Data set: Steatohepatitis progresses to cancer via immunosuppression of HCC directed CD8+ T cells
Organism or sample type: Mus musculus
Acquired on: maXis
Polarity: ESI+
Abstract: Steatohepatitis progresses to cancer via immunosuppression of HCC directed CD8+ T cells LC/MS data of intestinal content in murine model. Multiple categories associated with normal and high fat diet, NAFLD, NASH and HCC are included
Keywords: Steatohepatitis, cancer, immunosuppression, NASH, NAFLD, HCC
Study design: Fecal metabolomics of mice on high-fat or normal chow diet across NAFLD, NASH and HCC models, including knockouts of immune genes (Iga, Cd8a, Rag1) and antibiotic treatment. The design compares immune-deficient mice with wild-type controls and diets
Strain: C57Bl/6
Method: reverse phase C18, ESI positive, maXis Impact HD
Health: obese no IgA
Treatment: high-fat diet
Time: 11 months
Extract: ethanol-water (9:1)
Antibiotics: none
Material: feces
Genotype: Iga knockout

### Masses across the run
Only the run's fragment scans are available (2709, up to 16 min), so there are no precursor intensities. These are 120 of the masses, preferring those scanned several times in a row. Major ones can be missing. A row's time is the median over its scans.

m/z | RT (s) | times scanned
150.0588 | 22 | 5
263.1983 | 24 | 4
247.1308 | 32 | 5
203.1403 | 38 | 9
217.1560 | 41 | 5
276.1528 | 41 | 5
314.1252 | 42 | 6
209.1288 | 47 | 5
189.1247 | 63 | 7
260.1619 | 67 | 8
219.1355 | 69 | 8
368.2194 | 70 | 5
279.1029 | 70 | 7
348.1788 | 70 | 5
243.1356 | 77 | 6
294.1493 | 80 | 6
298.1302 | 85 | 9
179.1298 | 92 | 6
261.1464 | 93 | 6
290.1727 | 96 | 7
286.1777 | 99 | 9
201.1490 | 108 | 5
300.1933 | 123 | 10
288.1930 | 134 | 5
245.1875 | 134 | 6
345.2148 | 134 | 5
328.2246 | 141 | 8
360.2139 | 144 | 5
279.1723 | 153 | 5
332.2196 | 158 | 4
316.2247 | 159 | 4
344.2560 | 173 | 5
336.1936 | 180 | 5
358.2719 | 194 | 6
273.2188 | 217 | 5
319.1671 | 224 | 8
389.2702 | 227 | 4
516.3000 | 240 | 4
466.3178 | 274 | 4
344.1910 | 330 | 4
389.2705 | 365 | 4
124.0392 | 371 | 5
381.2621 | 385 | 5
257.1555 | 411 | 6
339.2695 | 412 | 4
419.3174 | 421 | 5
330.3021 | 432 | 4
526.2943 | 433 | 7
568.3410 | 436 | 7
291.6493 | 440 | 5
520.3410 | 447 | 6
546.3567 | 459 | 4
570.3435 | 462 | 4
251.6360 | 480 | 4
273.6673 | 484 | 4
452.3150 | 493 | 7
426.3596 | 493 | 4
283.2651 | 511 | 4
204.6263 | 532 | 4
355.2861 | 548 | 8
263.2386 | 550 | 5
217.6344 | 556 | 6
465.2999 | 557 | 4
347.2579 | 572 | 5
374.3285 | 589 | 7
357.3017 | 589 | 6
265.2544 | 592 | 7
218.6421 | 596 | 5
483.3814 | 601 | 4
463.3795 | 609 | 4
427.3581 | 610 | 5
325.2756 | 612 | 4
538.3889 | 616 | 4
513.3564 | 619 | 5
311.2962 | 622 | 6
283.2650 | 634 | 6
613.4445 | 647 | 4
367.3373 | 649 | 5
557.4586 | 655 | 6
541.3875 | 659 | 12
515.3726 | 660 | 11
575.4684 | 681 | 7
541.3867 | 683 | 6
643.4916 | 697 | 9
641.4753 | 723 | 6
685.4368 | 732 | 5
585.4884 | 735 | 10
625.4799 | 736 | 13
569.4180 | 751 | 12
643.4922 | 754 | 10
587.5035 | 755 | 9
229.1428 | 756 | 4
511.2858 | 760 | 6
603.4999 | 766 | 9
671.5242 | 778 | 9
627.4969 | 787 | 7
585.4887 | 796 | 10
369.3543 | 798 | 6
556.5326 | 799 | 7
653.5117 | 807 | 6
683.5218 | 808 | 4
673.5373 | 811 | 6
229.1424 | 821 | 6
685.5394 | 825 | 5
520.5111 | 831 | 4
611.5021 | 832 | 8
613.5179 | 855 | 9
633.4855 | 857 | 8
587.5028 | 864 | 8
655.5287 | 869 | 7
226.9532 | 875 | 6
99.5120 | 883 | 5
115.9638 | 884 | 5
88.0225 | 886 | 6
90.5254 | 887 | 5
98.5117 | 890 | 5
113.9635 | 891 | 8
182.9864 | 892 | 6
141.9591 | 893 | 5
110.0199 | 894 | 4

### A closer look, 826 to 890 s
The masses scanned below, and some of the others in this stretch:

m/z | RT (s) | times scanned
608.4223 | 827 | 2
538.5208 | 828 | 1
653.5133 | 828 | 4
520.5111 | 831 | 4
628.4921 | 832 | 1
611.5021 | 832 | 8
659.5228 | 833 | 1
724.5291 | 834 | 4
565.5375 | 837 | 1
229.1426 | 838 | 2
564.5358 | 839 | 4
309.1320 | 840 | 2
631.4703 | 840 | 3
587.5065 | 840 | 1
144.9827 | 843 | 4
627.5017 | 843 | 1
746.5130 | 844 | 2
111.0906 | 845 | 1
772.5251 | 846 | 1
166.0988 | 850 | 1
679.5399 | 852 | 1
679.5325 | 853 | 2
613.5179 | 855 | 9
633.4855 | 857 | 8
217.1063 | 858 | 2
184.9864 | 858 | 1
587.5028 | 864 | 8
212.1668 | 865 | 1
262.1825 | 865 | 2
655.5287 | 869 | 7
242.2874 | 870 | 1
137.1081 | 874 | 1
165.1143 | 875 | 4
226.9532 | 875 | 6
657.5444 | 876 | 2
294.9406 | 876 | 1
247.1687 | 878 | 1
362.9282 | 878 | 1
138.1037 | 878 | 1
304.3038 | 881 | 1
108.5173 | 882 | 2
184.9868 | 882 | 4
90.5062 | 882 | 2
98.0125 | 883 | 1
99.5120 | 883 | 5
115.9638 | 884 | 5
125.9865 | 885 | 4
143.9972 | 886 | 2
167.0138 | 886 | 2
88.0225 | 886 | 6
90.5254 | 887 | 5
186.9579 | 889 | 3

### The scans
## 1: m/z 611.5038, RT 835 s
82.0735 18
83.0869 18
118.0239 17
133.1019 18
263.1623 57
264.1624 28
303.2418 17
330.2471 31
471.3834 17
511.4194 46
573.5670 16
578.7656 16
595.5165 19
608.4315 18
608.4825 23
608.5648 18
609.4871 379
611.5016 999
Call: Best ion formula, uncertain: C40H67O4+. This scan alone may not settle the call.

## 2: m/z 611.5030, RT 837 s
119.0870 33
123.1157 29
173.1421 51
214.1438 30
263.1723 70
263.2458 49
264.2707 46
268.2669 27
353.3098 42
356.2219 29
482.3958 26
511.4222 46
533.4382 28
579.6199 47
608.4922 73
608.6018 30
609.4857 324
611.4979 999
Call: Not annotated.

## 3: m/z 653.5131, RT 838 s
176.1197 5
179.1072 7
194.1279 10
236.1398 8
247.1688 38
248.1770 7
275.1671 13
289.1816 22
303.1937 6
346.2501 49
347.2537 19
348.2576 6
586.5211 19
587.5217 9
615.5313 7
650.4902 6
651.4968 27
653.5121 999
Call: Best ion formula, uncertain: C40H70NaO5+. Another ion of the same compound would help confirm this. (p = 0.73)

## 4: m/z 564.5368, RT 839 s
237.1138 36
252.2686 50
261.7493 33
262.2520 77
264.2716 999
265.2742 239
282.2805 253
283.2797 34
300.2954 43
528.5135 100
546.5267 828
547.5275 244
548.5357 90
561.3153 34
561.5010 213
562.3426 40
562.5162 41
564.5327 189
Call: Precursor loses H2O to 546.5267. Composition C36H70NO3+; not identified further. This scan alone may not settle the call.

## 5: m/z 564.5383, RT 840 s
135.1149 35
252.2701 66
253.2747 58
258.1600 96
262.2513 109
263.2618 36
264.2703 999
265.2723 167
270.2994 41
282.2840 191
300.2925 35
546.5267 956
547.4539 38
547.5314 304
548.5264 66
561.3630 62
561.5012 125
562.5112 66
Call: Precursor loses H2O to 546.5267. Fragment formulas: 546.5267 C36H68NO2+, 264.2703 C18H34N+, 262.2513 C18H32N+. A weak lead: Cer 36:2;O2, C36H69NO3, [M+H]+. (p = 0.55)

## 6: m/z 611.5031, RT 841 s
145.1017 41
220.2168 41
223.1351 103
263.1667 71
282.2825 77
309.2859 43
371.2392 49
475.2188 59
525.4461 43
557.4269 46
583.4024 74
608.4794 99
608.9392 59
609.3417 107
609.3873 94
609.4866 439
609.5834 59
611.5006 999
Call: Best ion formula, uncertain: C40H67O4+. This scan alone may not settle the call.

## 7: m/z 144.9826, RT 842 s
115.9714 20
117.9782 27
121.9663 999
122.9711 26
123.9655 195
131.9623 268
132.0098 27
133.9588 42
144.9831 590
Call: Reads as inorganic or metal-containing ion. (p = 0.80)

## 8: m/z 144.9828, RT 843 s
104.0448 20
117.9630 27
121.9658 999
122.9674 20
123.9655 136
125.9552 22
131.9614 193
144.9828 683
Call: Reads as inorganic or metal-containing ion. (p = 0.80)

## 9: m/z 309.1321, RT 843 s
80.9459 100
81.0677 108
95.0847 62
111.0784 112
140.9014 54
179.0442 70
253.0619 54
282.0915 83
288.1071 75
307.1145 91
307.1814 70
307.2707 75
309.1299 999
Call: Fragments: 111.0784 C5H12NaO+, 95.0847 C7H11+. Best ion formula, uncertain: C14H22NaO6+.

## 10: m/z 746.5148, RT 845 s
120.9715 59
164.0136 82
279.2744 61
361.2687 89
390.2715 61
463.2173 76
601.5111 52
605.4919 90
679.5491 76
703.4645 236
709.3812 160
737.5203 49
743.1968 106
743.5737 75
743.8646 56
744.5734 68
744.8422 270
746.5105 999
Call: Precursor loses C2H8NO4P to 605.4919. Best ion formula, uncertain: C41H74NNaO7P+.

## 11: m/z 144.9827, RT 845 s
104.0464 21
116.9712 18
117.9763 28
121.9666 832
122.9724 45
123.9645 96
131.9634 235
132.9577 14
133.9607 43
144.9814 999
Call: Reads as inorganic or metal-containing ion. (p = 0.80)

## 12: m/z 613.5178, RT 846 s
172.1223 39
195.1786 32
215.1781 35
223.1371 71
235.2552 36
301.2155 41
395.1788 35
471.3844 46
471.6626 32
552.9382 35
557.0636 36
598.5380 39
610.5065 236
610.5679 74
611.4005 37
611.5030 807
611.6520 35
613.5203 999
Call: Best ion formula, uncertain: C40H69O4+. This scan alone may not settle the call.

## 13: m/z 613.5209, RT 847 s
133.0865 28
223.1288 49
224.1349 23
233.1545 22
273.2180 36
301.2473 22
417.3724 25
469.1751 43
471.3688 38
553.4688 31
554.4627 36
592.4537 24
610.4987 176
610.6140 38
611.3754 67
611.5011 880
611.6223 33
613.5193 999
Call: Best ion formula, uncertain: C40H69O4+. This scan alone may not settle the call.

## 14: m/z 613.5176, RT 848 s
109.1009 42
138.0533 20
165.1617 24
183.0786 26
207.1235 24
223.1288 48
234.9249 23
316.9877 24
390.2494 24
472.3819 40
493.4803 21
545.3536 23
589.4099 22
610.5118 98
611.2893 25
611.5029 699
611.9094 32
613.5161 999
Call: Best ion formula, uncertain: C40H69O4+. This scan alone may not settle the call.

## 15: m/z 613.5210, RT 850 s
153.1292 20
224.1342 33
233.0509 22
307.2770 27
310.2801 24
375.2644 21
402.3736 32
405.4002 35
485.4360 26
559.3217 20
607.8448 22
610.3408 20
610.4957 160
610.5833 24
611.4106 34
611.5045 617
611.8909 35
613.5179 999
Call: Best ion formula, uncertain: C40H69O4+. This scan alone may not settle the call.

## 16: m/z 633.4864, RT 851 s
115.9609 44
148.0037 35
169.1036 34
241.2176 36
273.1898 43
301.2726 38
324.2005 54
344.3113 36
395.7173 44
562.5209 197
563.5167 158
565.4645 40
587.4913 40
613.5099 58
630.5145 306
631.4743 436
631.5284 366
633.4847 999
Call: Unassigned.

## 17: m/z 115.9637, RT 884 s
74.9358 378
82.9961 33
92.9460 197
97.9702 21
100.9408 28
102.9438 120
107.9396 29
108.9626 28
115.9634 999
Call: Reads as inorganic or metal-containing ion. This scan alone may not settle the call. (p = 0.72)

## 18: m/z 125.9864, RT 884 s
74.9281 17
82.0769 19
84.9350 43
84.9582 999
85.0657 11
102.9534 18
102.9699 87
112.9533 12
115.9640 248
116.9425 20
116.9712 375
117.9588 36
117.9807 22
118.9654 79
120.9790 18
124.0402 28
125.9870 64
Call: Reads as inorganic or metal-containing ion. (p = 0.80)

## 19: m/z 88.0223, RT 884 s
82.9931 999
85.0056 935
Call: Composition C3H6NS+; not identified further. This scan alone may not settle the call.

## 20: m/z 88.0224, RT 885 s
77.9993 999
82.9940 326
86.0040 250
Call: Best ion formula, uncertain: C3H6NS+. This scan alone may not settle the call.

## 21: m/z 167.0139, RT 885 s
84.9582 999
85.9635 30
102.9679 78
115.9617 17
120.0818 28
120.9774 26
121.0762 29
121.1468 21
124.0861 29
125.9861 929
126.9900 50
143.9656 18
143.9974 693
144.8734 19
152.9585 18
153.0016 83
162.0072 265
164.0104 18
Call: Reads as inorganic or metal-containing ion. (p = 0.80)

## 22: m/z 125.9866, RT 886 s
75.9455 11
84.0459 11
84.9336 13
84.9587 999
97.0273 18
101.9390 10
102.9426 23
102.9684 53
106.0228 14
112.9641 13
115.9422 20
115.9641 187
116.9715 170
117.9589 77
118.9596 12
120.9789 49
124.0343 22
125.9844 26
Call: Reads as inorganic or metal-containing ion. (p = 0.80)

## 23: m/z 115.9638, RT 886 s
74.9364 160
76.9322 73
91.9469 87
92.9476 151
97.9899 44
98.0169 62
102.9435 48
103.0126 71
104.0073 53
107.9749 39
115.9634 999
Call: Reads as inorganic or metal-containing ion. This scan alone may not settle the call. (p = 0.59)

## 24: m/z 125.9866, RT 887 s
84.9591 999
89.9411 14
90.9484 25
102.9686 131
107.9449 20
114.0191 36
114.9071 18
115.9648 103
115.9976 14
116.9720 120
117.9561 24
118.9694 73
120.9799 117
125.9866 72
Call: Reads as inorganic or metal-containing ion. (p = 0.80)

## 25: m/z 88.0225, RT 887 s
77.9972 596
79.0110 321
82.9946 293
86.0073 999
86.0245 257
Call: Best ion formula, uncertain: C3H6NS+. This scan alone may not settle the call.

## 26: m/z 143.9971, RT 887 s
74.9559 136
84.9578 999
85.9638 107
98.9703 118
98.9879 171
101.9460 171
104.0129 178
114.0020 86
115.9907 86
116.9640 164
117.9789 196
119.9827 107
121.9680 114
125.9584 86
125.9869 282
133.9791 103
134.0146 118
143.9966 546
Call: Reads as inorganic or metal-containing ion. This scan alone may not settle the call. (p = 0.78)

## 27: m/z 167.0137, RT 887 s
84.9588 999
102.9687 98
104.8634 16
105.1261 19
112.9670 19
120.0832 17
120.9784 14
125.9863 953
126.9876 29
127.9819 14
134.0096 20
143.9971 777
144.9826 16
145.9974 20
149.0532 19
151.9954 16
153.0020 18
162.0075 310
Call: Reads as inorganic or metal-containing ion. (p = 0.80)

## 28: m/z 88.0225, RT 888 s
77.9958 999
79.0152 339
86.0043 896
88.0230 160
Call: Composition C3H6NS+; not identified further. This scan alone may not settle the call.

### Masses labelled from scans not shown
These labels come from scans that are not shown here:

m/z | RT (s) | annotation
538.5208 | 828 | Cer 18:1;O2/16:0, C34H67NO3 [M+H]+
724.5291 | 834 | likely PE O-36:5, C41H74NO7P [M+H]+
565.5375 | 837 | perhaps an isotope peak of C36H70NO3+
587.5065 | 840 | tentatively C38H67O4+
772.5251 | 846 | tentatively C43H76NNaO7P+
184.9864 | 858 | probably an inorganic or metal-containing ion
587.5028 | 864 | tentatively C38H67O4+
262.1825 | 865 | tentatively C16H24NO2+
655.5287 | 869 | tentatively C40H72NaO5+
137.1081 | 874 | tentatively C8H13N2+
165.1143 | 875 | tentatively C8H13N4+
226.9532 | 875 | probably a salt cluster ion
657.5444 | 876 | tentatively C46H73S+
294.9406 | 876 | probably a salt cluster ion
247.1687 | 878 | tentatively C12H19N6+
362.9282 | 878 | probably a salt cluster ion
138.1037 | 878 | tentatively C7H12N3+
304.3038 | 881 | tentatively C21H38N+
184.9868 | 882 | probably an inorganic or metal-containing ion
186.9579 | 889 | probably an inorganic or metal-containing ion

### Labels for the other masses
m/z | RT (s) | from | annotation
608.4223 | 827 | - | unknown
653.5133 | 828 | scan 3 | tentatively C40H70NaO5+
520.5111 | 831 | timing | probably [M+H-H2O]+ of the molecule that gives 538.5208 (Cer 18:1;O2/16:0)
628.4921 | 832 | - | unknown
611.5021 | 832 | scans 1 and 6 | tentatively C40H67O4+
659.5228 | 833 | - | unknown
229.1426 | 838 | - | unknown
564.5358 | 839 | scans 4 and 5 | tentatively Cer 36:2;O2, C36H69NO3 [M+H]+
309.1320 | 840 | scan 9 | tentatively C14H22NaO6+
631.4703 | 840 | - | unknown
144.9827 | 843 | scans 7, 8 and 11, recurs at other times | probably an inorganic or metal-containing ion (perhaps background, or a peak's tail)
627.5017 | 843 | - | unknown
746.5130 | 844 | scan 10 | tentatively C41H74NNaO7P+
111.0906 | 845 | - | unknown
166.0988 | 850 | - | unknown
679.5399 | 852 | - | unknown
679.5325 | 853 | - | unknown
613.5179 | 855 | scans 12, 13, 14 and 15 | tentatively C40H69O4+
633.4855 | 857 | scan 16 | unknown
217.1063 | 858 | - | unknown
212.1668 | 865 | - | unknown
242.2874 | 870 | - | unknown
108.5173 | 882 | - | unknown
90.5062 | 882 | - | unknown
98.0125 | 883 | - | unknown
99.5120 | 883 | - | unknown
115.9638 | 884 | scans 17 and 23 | probably an inorganic or metal-containing ion
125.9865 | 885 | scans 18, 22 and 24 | probably an inorganic or metal-containing ion
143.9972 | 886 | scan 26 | probably an inorganic or metal-containing ion
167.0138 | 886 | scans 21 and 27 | probably an inorganic or metal-containing ion
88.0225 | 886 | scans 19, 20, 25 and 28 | probably C3H6NS+
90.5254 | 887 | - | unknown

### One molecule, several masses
- At 828 s, 2 masses probably come from one molecule, Cer 18:1;O2/16:0 (C34H67NO3): 538.5208 [M+H]+ and 520.5111 [M+H-H2O]+.